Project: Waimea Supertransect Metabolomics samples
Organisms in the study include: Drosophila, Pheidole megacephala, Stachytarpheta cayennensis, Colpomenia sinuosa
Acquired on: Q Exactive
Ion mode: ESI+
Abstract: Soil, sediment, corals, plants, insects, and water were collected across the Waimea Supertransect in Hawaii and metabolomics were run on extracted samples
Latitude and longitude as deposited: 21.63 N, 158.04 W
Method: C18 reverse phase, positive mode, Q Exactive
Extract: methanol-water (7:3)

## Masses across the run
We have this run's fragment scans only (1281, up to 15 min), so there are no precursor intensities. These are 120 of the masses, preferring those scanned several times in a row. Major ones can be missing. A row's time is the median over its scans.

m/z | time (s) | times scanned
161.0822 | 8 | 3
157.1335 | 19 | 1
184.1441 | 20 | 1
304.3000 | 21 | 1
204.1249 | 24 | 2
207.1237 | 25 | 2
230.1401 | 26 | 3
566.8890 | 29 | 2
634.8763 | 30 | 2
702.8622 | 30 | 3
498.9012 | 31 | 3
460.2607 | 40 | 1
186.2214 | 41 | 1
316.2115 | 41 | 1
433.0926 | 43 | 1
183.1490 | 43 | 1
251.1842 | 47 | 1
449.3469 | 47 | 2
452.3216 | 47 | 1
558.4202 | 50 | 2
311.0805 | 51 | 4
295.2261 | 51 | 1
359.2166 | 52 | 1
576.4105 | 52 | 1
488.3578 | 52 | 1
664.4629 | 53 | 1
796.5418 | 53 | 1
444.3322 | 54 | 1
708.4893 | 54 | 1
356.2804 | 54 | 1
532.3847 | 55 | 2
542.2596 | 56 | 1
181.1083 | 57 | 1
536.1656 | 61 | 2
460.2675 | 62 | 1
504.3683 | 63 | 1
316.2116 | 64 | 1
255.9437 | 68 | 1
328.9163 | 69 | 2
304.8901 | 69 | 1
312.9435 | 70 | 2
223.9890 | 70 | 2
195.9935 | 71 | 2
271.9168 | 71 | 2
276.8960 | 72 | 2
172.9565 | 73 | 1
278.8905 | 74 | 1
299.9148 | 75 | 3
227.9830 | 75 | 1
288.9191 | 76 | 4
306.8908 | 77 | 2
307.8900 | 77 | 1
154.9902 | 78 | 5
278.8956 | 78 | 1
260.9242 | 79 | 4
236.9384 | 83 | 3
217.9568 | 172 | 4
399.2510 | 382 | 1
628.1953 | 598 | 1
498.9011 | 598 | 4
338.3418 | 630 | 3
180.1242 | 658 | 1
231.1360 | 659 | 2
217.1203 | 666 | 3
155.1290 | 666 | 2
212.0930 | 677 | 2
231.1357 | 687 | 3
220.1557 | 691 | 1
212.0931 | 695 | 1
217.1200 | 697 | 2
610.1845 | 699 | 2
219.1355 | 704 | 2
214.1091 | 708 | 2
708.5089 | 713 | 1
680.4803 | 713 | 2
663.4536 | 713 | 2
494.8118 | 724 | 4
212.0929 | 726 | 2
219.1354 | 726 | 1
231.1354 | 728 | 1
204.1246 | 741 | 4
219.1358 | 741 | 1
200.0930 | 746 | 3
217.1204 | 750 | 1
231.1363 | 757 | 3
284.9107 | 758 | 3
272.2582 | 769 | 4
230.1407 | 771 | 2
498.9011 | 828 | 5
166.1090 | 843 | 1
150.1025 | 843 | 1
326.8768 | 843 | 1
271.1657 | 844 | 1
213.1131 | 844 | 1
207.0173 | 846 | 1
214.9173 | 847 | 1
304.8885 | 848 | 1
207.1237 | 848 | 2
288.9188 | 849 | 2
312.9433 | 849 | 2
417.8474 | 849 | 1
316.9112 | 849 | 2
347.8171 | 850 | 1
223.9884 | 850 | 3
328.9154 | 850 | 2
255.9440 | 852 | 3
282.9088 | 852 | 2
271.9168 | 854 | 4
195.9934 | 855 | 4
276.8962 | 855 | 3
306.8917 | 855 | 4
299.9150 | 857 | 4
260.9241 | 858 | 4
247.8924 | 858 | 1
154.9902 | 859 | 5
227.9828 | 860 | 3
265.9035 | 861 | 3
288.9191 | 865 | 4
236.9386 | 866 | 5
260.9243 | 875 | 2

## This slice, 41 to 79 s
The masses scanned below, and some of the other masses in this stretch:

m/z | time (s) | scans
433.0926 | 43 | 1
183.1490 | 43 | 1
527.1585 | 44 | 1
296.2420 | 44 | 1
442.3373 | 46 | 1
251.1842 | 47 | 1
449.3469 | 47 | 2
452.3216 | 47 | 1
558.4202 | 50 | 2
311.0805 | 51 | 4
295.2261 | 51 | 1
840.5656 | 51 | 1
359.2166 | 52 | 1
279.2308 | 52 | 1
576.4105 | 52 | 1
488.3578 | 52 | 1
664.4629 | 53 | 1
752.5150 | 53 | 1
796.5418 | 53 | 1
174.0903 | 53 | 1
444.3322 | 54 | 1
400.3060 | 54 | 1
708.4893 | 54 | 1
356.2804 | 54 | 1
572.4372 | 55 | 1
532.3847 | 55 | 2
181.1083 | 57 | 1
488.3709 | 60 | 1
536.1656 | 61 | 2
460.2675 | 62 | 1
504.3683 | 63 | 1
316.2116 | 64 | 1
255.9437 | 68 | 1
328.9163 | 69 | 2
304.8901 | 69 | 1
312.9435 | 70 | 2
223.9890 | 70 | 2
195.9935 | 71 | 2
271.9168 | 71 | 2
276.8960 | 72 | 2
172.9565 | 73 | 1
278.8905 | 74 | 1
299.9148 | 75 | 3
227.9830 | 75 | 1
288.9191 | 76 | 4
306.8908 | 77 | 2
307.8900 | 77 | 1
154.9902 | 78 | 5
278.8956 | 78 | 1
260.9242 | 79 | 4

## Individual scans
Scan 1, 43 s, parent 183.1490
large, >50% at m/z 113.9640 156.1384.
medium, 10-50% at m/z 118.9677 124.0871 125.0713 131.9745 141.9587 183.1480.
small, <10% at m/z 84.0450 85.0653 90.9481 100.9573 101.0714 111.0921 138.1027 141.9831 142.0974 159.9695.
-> Ion formula probably C10H19N2O+.

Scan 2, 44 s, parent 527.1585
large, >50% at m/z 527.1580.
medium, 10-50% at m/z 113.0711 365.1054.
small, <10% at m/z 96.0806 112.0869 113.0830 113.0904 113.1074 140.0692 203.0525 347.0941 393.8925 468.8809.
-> Likely formula C18H32O16 ([M+Na]+, ion C18H32NaO16+).

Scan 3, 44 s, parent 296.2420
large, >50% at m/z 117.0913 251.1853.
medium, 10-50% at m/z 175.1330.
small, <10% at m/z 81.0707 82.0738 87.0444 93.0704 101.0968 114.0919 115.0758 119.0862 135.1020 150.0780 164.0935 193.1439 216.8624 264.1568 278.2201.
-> [M+NH4]+ of C14H30O5; best candidate, uncertain: CCOCC(C)OCC(C)OCC(C)OCC(C)O. (p = 0.61). Class: Organooxygen compounds.
Ranked candidates for C14H30O5 [M+NH4]+:
- 61% CCOCC(C)OCC(C)OCC(C)OCC(C)O
- 6% 2-[2-[2-(2-ethoxypropoxy)propoxy]propoxy]propan-1-ol, CCOC(C)COC(C)COC(C)COC(C)CO
- 33% none of these
Assigned peaks:
- 251.1853 C12H27O5+
- 193.1439 C9H21O4+
- 135.1020 C6H15O3+
- 117.0913 C6H13O2+
- 115.0758 C6H11O2+
- 87.0444 C4H7O2+
- 81.0707 C6H9+

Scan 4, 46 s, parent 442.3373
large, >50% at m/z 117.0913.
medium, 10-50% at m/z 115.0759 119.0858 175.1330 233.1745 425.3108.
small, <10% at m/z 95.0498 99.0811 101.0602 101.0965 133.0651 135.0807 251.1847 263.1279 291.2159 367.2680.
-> Likely PPG (7), CC(O)COC(C)COC(C)COC(C)COC(C)COC(C)COC(C)CO or a close isomer (C21H44O8, [M+NH4]+). (p = 0.85).
Ranked candidates for C21H44O8 [M+NH4]+:
- 37% PPG (7), CC(O)COC(C)COC(C)COC(C)COC(C)COC(C)COC(C)CO
- 4% CC(O)COCC(C)OCC(C)OCC(C)OCC(C)OCC(C)OCC(C)O
- 59% none of these
Assigned peaks:
- 425.3108 C21H45O8+
- 233.1745 C12H25O4+
- 175.1330 C9H19O3+
- 119.0858 C9H11+
- 117.0913 C6H13O2+
- 115.0759 C6H11O2+
- 101.0965 C6H13O+

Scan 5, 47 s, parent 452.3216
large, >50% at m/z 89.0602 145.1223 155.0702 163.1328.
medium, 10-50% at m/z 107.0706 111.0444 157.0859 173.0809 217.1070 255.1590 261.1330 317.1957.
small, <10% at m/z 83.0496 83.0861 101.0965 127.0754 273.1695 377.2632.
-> Likely Bis[2-(2-butoxyethoxy)ethyl] hexandioate, CCCCOCCOCCOC(=O)CCCCC(=O)OCCOCCOCCCC or a close isomer (C22H42O8, [M+NH4]+). (p = 0.90).
Ranked candidates for C22H42O8 [M+NH4]+:
- 39% Bis[2-(2-butoxyethoxy)ethyl] hexandioate, CCCCOCCOCCOC(=O)CCCCC(=O)OCCOCCOCCCC
- 61% none of these
Assigned peaks:
- 217.1070 C10H17O5+
- 173.0809 C8H13O4+
- 163.1328 C8H19O3+
- 157.0859 C8H13O3+
- 155.0702 C8H11O3+
- 145.1223 C8H17O2+
- 111.0444 C6H7O2+
- 107.0706 C4H11O3+
- 101.0965 C6H13O+
- 89.0602 C4H9O2+

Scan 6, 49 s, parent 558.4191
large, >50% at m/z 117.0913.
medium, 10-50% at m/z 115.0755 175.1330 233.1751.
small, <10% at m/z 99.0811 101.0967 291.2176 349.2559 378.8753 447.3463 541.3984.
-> [M+NH4]+ of C27H56O10; a weak lead is PPG (9), CC(O)COC(C)COC(C)COC(C)COC(C)COC(C)COC(C)COC(C)COC(C)CO or something close to it. (p = 0.66). Class: Organooxygen compounds.
Ranked candidates for C27H56O10 [M+NH4]+:
- 34% PPG (9), CC(O)COC(C)COC(C)COC(C)COC(C)COC(C)COC(C)COC(C)COC(C)CO
- 66% none of these
Assigned peaks:
- 233.1751 C12H25O4+
- 175.1330 C9H19O3+
- 117.0913 C6H13O2+
- 115.0755 C6H11O2+

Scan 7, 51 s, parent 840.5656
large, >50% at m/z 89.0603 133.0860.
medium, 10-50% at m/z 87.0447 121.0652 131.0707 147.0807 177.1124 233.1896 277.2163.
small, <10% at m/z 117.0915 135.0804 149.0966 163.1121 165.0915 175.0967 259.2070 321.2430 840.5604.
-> Likely formula C42H78O15 ([M+NH4]+, ion C42H82NO15+). (p = 0.73).
Assigned peaks:
- 321.2430 C20H33O3+
- 277.2163 C18H29O2+
- 259.2070 C18H27O+
- 233.1896 C16H25O+
- 177.1124 C8H17O4+
- 175.0967 C8H15O4+
- 165.0915 C10H13O2+
- 163.1121 C11H15O+
- 149.0966 C10H13O+
- 147.0807 C10H11O+
- 135.0804 C9H11O+
- 133.0860 C6H13O3+
- 131.0707 C6H11O3+
- 121.0652 C8H9O+
- 89.0603 C4H9O2+
- 87.0447 C4H7O2+

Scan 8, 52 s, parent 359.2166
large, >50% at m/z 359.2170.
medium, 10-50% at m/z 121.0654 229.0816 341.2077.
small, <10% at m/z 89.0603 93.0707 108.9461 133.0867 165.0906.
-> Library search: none. No confident formula. Precursor loses H2O to 341.2077. Small ions: 133.0867 C6H13O3+, 121.0654 C8H9O+, 93.0707 C7H9+, 89.0603 C4H9O2+. Commonly read as 133.0867 (polyethylene glycol unit), 89.0603 (polyethylene glycol unit), though other structures fit.

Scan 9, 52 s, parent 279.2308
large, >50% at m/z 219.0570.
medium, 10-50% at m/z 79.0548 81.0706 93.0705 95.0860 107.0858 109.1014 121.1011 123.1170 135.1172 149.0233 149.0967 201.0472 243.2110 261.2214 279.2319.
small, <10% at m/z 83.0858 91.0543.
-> Composition C18H31O2+; not identified further. (p = 1.00).
Assigned peaks:
- 279.2319 C18H31O2+ precursor
- 261.2214 C18H29O+
- 243.2110 C18H27+
- 149.0967 C10H13O+
- 135.1172 C10H15+
- 123.1170 C9H15+
- 121.1011 C9H13+
- 109.1014 C8H13+
- 107.0858 C8H11+
- 95.0860 C7H11+
- 93.0705 C7H9+
- 91.0543 C7H7+
- 83.0858 C6H11+
- 81.0706 C6H9+
- 79.0548 C6H7+

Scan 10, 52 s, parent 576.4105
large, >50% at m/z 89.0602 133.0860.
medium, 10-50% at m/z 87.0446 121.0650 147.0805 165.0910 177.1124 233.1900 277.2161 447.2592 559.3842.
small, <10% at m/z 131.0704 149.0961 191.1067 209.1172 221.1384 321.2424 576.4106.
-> [M+NH4]+ of C30H54O9; best candidate, uncertain: Anapoe-X-114, CC(C)(C)CC(C)(C)c1ccc(OCCOCCOCCOCCOCCOCCOCCOCCO)cc1. (p = 0.53).
Ranked candidates for C30H54O9 [M+NH4]+:
- 53% Anapoe-X-114, CC(C)(C)CC(C)(C)c1ccc(OCCOCCOCCOCCOCCOCCOCCOCCO)cc1
- 11% CCCCCCCCc1ccc(OCCOCCOCCOCCOCCOCCOCCOCCO)cc1
- 36% none of these
Assigned peaks:
- 576.4106 C30H58NO9+ precursor
- 559.3842 C30H55O9+
- 447.2592 C22H39O9+
- 277.2161 C18H29O2+
- 233.1900 C16H25O+
- 221.1384 C10H21O5+
- 209.1172 C12H17O3+
- 177.1124 C8H17O4+
- 165.0910 C10H13O2+
- 149.0961 C10H13O+
- 147.0805 C10H11O+
- 133.0860 C6H13O3+
- 131.0704 C6H11O3+
- 121.0650 C8H9O+
- 89.0602 C4H9O2+
- 87.0446 C4H7O2+

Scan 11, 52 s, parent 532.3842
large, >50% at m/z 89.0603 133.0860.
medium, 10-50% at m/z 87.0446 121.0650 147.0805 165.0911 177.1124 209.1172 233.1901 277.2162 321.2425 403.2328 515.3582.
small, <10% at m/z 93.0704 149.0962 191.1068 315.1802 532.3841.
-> [M+NH4]+ of C28H50O8; a weak lead is CC(C)(C)CC(C)(C)c1ccc(OCCOCCOCCOCCOCCOCCOCCO)cc1 or something close to it. (p = 0.53). Class: Benzene and substituted derivatives.
Ranked candidates for C28H50O8 [M+NH4]+:
- 46% CC(C)(C)CC(C)(C)c1ccc(OCCOCCOCCOCCOCCOCCOCCO)cc1
- 54% none of these
Assigned peaks:
- 532.3841 C28H54NO8+ precursor
- 515.3582 C28H51O8+
- 403.2328 C20H35O8+
- 315.1802 C16H27O6+
- 277.2162 C18H29O2+
- 233.1901 C16H25O+
- 209.1172 C12H17O3+
- 191.1068 C12H15O2+
- 165.0911 C10H13O2+
- 149.0962 C10H13O+
- 147.0805 C10H11O+
- 121.0650 C8H9O+
- 93.0704 C7H9+
- 87.0446 C4H7O2+

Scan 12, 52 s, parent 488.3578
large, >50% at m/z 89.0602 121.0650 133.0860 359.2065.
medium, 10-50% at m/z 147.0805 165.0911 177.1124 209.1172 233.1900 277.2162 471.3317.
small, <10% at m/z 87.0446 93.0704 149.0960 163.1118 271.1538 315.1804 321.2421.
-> Likely CC(C)(C)CC(C)(C)c1ccc(OCCOCCOCCOCCOCCOCCO)cc1 (C26H46O7, [M+NH4]+). (p = 0.78). Class: Benzene and substituted derivatives.
Ranked candidates for C26H46O7 [M+NH4]+:
- 78% CC(C)(C)CC(C)(C)c1ccc(OCCOCCOCCOCCOCCOCCO)cc1
- 22% none of these
Assigned peaks:
- 471.3317 C26H47O7+
- 359.2065 C18H31O7+ (piece *c1ccc(OCCOCCOCCOCCOCCOCCO)cc1)
- 315.1804 C16H27O6+
- 271.1538 C14H23O5+
- 233.1900 C16H25O+ (piece *CCOc1ccc(C(C)(C)CC(C)(C)C)cc1)
- 209.1172 C12H17O3+
- 165.0911 C10H13O2+
- 149.0960 C10H13O+
- 147.0805 C10H11O+
- 121.0650 C8H9O+
- 93.0704 C7H9+
- 87.0446 C4H7O2+

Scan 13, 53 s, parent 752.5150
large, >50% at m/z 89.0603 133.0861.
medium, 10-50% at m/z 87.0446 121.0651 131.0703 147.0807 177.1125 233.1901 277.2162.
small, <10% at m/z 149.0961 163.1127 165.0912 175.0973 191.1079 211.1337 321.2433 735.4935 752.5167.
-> [M+NH4]+ of C38H70O13; best candidate, uncertain: CC(C)(C)CC(C)(C)c1ccc(OCCOCCOCCOCCOCCOCCOCCOCCOCCOCCOCCOCCO)cc1. (p = 0.59).
Ranked candidates for C38H70O13 [M+NH4]+:
- 59% CC(C)(C)CC(C)(C)c1ccc(OCCOCCOCCOCCOCCOCCOCCOCCOCCOCCOCCOCCO)cc1
- 8% CCCCCCCCc1ccc(OCCOCCOCCOCCOCCOCCOCCOCCOCCOCCOCCOCCO)cc1
- 33% none of these
Assigned peaks:
- 752.5167 C38H74NO13+ precursor
- 735.4935 C38H71O13+
- 277.2162 C18H29O2+
- 233.1901 C16H25O+
- 191.1079 C12H15O2+
- 177.1125 C8H17O4+
- 175.0973 C8H15O4+
- 165.0912 C10H13O2+
- 149.0961 C10H13O+
- 147.0807 C10H11O+
- 133.0861 C6H13O3+
- 131.0703 C6H11O3+
- 121.0651 C8H9O+
- 89.0603 C4H9O2+
- 87.0446 C4H7O2+

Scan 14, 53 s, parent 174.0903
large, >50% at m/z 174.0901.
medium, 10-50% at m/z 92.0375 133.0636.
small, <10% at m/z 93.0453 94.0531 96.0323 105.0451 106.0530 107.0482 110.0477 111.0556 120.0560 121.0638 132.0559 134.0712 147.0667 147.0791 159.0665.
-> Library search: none. No confident formula. Precursor loses HCN to 147.0791. Small ions: 134.0712 C7H8N3+, 132.0559 C7H6N3+.

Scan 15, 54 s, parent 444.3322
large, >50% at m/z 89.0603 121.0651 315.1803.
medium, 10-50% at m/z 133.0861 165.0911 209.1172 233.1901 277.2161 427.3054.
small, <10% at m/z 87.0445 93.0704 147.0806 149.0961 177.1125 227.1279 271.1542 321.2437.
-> Likely CC(C)(C)CC(C)(C)c1ccc(OCCOCCOCCOCCOCCO)cc1 (C24H42O6, [M+NH4]+). (p = 0.77). Class: Benzene and substituted derivatives.
Ranked candidates for C24H42O6 [M+NH4]+:
- 77% CC(C)(C)CC(C)(C)c1ccc(OCCOCCOCCOCCOCCO)cc1
- 23% none of these
Assigned peaks:
- 427.3054 C24H43O6+
- 315.1803 C16H27O6+ (piece *c1ccc(OCCOCCOCCOCCOCCO)cc1)
- 271.1542 C14H23O5+
- 233.1901 C16H25O+ (piece *CCOc1ccc(C(C)(C)CC(C)(C)C)cc1)
- 227.1279 C12H19O4+
- 209.1172 C12H17O3+
- 165.0911 C10H13O2+
- 147.0806 C10H11O+
- 121.0651 C8H9O+
- 93.0704 C7H9+

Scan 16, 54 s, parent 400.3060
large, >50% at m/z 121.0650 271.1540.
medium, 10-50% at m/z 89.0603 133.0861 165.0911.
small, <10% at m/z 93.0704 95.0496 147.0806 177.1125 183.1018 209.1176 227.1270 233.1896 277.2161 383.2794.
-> Likely Triton X-45(n=4), CC(C)(C)CC(C)(C)c1ccc(OCCOCCOCCOCCO)cc1 (C22H38O5, [M+NH4]+). (p = 0.79). Class: Benzene and substituted derivatives.
Ranked candidates for C22H38O5 [M+NH4]+:
- 79% Triton X-45(n=4), CC(C)(C)CC(C)(C)c1ccc(OCCOCCOCCOCCO)cc1
- 21% none of these
Assigned peaks:
- 383.2794 C22H39O5+
- 271.1540 C14H23O5+ (piece *c1ccc(OCCOCCOCCOCCO)cc1)
- 209.1176 C12H17O3+
- 165.0911 C10H13O2+
- 121.0650 C8H9O+
- 93.0704 C7H9+

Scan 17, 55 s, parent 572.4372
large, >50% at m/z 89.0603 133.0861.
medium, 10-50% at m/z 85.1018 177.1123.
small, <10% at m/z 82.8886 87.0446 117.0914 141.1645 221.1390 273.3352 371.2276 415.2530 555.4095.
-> [M+NH4]+ of C28H58O10; a weak lead is CCCCCCCCCCOCCOCCOCCOCCOCCOCCOCCOCCOCCO or something close to it. (p = 0.52). Class: Organooxygen compounds.
Ranked candidates for C28H58O10 [M+NH4]+:
- 32% CCCCCCCCCCOCCOCCOCCOCCOCCOCCOCCOCCOCCO
- 4% CC(C)CCCCCCCOCCOCCOCCOCCOCCOCCOCCOCCOCCO
- 64% none of these
Assigned peaks:
- 555.4095 C28H59O10+
- 177.1123 C8H17O4+
- 133.0861 C6H13O3+
- 117.0914 C6H13O2+
- 89.0603 C4H9O2+
- 87.0446 C4H7O2+
- 85.1018 C6H13+

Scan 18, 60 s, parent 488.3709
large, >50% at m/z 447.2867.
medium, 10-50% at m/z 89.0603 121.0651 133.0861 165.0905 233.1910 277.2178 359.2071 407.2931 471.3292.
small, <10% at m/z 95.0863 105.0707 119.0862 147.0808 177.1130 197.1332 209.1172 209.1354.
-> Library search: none. No confident formula. Small ions: 119.0862 C9H11+, 105.0707 C8H9+, 95.0863 C7H11+, 89.0603 C4H9O2+. Commonly read as 89.0603 (polyethylene glycol unit), though other structures fit.

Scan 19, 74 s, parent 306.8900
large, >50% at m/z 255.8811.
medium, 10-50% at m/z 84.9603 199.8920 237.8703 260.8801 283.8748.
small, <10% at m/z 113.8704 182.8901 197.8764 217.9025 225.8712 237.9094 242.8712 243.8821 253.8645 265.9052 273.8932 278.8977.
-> Likely inorganic or metal-containing ion. (p = 0.80)

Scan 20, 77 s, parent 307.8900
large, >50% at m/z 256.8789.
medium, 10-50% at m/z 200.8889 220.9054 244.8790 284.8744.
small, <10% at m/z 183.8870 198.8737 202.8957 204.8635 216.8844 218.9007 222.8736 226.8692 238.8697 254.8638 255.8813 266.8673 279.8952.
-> Likely inorganic or metal-containing ion. (p = 0.80)

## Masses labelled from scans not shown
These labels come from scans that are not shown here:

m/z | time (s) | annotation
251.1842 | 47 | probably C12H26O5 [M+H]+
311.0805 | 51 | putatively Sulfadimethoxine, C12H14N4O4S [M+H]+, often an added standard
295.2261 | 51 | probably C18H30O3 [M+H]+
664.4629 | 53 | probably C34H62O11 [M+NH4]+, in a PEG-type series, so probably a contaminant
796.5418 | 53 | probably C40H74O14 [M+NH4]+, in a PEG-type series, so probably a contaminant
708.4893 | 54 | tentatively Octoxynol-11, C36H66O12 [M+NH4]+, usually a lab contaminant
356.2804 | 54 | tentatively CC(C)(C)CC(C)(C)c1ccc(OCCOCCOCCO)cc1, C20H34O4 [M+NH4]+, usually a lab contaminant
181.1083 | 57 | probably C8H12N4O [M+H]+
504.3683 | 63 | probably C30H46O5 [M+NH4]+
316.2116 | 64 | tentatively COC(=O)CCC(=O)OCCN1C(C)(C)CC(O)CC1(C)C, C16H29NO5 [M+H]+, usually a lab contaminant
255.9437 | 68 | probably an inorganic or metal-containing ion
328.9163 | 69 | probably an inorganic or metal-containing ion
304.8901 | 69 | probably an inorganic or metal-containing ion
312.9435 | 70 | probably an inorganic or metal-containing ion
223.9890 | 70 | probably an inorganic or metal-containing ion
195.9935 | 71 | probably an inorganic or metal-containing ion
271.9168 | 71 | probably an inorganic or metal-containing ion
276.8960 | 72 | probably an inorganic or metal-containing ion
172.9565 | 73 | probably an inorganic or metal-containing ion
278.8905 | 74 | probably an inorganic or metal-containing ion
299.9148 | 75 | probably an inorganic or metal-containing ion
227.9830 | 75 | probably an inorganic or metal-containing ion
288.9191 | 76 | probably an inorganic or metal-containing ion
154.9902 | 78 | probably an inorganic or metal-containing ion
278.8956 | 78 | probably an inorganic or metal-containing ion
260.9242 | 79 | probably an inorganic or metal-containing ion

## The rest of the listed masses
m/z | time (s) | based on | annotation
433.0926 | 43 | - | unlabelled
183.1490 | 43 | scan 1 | tentatively C10H19N2O+
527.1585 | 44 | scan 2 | probably C18H32O16 [M+Na]+
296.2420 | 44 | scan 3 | tentatively CCOCC(C)OCC(C)OCC(C)OCC(C)O, C14H30O5 [M+NH4]+, usually a lab contaminant
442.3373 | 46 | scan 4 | likely PPG (7) or an isomer, C21H44O8 [M+NH4]+, usually a lab contaminant
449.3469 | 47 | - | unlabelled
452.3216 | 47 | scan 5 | likely Bis[2-(2-butoxyethoxy)ethyl] hexandioate or an isomer, C22H42O8 [M+NH4]+, usually a lab contaminant
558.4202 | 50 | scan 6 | tentatively PPG (9) or an isomer, C27H56O10 [M+NH4]+, usually a lab contaminant
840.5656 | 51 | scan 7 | probably C42H78O15 [M+NH4]+, in a PEG-type series, so probably a contaminant
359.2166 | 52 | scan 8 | unlabelled
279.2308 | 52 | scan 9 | C18H31O2+
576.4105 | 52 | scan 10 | tentatively Anapoe-X-114, C30H54O9 [M+NH4]+, usually a lab contaminant
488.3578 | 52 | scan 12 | likely CC(C)(C)CC(C)(C)c1ccc(OCCOCCOCCOCCOCCOCCO)cc1, C26H46O7 [M+NH4]+, usually a lab contaminant
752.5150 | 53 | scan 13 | tentatively CC(C)(C)CC(C)(C)c1ccc(OCCOCCOCCOCCOCCOCCOCCOCCOCCOCCOCCOCCO)cc1, C38H70O13 [M+NH4]+, usually a lab contaminant
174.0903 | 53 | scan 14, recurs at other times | unlabelled (perhaps background, or a peak's tail)
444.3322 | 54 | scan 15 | likely CC(C)(C)CC(C)(C)c1ccc(OCCOCCOCCOCCOCCO)cc1, C24H42O6 [M+NH4]+, usually a lab contaminant
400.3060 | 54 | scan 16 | likely Triton X-45(n=4), C22H38O5 [M+NH4]+, usually a lab contaminant
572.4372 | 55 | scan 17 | tentatively CCCCCCCCCCOCCOCCOCCOCCOCCOCCOCCOCCOCCO or an isomer, C28H58O10 [M+NH4]+, usually a lab contaminant
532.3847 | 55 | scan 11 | tentatively CC(C)(C)CC(C)(C)c1ccc(OCCOCCOCCOCCOCCOCCOCCO)cc1 or an isomer, C28H50O8 [M+NH4]+, usually a lab contaminant
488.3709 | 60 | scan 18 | unlabelled
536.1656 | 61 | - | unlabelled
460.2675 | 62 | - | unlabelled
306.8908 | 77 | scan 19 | probably an inorganic or metal-containing ion
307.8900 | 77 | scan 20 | probably an inorganic or metal-containing ion